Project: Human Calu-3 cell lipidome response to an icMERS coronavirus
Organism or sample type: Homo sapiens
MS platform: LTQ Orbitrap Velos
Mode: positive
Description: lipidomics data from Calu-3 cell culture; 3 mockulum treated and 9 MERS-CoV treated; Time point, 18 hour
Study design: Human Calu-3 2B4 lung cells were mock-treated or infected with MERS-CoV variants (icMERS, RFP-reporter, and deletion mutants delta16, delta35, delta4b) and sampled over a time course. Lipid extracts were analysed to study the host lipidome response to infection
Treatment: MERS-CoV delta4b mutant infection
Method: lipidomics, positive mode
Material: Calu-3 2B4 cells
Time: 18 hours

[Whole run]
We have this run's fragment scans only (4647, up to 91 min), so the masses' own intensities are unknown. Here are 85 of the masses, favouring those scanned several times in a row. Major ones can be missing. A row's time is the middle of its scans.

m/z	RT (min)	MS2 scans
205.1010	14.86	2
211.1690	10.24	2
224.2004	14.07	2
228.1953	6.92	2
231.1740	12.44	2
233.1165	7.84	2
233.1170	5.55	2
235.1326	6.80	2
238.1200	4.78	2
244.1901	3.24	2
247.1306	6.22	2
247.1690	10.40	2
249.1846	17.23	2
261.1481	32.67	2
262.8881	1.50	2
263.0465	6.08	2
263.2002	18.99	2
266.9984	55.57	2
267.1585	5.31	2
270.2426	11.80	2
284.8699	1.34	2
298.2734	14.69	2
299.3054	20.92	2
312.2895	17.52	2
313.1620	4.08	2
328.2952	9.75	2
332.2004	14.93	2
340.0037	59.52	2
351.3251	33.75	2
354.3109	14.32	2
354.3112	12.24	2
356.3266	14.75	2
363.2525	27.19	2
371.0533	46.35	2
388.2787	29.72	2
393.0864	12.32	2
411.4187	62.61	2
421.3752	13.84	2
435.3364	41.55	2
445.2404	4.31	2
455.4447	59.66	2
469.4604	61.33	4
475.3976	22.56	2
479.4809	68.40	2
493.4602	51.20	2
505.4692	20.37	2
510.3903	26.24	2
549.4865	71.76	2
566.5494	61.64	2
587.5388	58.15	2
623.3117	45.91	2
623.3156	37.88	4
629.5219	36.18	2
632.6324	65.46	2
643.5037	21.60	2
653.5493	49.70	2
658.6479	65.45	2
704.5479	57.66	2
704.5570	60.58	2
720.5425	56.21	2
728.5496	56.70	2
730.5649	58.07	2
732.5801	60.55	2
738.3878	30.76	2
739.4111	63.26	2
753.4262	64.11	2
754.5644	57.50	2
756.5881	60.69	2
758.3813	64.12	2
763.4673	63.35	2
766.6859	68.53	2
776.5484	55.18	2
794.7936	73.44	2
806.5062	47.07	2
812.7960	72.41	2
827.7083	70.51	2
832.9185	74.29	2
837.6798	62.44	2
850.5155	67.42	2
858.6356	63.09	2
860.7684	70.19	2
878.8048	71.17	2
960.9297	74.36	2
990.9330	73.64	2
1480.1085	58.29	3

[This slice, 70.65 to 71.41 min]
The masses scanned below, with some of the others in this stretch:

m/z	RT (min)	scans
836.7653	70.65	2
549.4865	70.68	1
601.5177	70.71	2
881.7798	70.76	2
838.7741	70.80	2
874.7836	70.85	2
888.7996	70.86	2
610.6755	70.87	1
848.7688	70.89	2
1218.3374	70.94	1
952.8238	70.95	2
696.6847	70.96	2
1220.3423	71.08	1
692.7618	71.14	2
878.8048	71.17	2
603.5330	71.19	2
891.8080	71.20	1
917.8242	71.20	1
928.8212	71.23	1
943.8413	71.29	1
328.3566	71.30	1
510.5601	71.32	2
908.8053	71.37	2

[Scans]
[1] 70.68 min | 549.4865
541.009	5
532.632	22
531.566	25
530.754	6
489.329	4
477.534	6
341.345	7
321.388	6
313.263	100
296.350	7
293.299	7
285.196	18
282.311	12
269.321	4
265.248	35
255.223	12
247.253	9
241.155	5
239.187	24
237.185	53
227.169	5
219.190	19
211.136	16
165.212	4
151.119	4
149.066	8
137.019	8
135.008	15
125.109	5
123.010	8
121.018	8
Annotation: Best ion formula, uncertain: C35H65O4+. A better scan would help confirm this. Much of the strong signal is not assigned to this ion.

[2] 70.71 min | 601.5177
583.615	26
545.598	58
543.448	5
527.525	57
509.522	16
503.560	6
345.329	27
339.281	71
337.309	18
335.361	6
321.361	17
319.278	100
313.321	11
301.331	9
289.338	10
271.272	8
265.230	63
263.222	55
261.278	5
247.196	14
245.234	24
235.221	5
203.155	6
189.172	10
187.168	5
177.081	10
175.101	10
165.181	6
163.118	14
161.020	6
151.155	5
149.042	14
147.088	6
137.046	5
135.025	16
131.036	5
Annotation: Best ion formula, uncertain: C39H69O4+. A better scan would help confirm this. Much of the strong signal is not assigned to this ion.

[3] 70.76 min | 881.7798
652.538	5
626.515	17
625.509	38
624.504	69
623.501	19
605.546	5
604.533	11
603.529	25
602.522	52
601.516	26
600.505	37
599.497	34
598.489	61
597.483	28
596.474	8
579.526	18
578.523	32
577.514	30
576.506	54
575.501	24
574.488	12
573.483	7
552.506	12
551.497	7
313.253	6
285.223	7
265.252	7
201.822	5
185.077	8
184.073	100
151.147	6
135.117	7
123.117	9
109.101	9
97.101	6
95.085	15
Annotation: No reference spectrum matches. Formula: undetermined. Low-mass fragments fit 135.117 C10H15+, 123.117 C9H15+, 109.101 C8H13+, 97.101 C7H13+, 95.085 C7H11+.

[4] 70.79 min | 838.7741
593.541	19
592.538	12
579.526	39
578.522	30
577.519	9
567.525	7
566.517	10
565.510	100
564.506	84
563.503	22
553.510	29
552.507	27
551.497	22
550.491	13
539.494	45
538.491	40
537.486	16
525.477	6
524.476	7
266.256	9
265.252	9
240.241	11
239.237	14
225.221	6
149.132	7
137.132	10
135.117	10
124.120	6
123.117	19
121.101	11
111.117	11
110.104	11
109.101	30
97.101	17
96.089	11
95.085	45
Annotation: Best ion formula, uncertain: C52H102NO6+. The selected precursor is its M+2 isotope peak.

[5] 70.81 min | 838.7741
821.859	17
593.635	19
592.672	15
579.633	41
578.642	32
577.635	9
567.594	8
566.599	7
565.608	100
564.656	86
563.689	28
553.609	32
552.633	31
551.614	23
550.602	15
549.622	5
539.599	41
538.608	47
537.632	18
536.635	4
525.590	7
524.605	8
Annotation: Best ion formula, uncertain: C52H102NO6+. The selected precursor is its M+2 isotope peak.

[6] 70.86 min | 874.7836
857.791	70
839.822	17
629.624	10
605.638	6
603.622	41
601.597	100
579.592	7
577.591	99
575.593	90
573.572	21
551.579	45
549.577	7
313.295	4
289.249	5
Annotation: Best ion formula, uncertain: C55H104NO6+.

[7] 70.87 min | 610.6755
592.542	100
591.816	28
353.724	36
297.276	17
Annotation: Likely inorganic or metal-containing ion. (p = 0.65)

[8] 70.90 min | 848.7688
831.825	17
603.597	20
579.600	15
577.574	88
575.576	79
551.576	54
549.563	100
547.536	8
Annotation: Best ion formula, uncertain: C53H102NO6+.

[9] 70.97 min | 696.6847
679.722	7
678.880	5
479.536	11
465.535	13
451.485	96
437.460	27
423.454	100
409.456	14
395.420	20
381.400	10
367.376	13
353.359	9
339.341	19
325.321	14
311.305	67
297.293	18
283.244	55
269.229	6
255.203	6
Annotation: Best ion formula, uncertain: C44H90NO4+.

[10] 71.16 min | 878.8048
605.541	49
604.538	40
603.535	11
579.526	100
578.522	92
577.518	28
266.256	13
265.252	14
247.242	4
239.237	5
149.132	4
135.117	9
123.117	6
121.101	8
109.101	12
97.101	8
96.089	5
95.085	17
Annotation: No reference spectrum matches. Formula: undetermined. Low-mass fragments fit 135.117 C10H15+, 123.117 C9H15+, 121.101 C9H13+, 109.101 C8H13+, 97.101 C7H13+, 95.085 C7H11+.

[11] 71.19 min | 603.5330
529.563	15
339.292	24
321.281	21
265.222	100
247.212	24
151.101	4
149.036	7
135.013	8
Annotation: The ion is C39H71O4+. A better scan would help confirm this. Much of the strong signal is not assigned to this ion.

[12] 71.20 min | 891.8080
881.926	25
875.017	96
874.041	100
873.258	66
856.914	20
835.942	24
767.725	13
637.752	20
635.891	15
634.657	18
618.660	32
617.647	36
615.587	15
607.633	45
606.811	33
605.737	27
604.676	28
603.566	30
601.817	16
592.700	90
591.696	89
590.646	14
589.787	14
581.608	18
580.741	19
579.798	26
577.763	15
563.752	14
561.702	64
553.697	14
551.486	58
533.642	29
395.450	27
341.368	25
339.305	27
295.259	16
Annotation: Best ion formula, uncertain: C55H107N2O6+. This ion alone may not settle the call.

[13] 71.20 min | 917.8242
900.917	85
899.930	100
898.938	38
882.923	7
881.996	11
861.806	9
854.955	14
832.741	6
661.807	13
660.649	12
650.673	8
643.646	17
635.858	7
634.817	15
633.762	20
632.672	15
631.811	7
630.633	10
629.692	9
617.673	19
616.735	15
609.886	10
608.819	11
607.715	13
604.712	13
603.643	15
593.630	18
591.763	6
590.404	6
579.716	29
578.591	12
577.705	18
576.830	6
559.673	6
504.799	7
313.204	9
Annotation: Best ion formula, uncertain: C57H109N2O6+. A better scan would help confirm this.

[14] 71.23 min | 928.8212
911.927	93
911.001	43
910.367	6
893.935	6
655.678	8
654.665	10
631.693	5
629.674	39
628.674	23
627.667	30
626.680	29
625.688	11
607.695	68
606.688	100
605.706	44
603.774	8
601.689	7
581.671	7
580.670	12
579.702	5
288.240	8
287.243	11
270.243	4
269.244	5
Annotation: The ion is C59H108NO6+. The selected precursor is its M+2 isotope peak.

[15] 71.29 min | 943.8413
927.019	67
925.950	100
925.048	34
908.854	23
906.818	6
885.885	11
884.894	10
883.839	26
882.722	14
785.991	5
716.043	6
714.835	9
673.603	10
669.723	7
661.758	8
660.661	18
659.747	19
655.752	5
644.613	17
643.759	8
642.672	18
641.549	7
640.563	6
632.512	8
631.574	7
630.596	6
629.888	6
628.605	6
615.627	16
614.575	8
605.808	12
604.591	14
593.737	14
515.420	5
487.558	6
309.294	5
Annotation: Best ion formula, uncertain: C59H111N2O6+. This ion alone may not settle the call.

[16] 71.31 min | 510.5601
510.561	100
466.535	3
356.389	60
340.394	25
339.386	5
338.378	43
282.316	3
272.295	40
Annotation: Likely formula C34H72NO ([M]+, ion C34H72NO+). (p = 0.77).
Candidates for C34H72NO [M]+, with the chance of each:
  CCCCCCCCCCCCCCCCC[N+](CCO)(CCCC)CCCCCCCCCCC (in silico) 0.14
  other 0.86
Assigned peaks:
  510.561 C34H72NO+ precursor
  466.535 C32H68N+ loss of C2H4O
  356.389 C23H50NO+
  340.394 C23H50N+
  338.378 C23H48N+
  282.316 C19H40N+
  272.295 C17H38NO+

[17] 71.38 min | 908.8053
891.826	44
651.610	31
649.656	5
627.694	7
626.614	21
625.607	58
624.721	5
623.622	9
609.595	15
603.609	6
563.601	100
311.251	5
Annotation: Best ion formula, uncertain: C59H106NO5+. This ion alone may not settle the call. (p = 0.71).
Assigned peaks:
  651.610 C45H79O2+
  609.595 C43H77O+
  603.609 C41H79O2+

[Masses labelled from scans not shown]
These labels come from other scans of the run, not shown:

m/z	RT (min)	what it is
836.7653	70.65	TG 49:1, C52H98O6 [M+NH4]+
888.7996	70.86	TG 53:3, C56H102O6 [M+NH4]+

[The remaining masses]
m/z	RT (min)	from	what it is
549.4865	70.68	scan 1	tentatively C35H65O4+ (the spectrum may be mixed)
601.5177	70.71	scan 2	tentatively C39H69O4+ (the spectrum may be mixed)
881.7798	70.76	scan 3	unknown
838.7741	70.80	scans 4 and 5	perhaps an isotope peak of C52H102NO6+
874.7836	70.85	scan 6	tentatively C55H104NO6+
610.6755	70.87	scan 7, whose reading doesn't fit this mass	unknown
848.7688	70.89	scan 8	tentatively C53H102NO6+
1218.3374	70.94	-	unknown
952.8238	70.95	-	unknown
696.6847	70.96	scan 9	tentatively C44H90NO4+
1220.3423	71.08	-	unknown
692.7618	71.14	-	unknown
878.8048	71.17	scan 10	unknown
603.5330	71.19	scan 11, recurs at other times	probably C39H71O4+ (the spectrum may be mixed) (perhaps background, or a peak's tail)
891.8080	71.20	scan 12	tentatively C55H107N2O6+
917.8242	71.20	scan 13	tentatively C57H109N2O6+
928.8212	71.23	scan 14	perhaps an isotope peak of C59H108NO6+
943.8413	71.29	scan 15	tentatively C59H111N2O6+
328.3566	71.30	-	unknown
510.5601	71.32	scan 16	probably C34H72NO [M]+
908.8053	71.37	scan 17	tentatively C59H106NO5+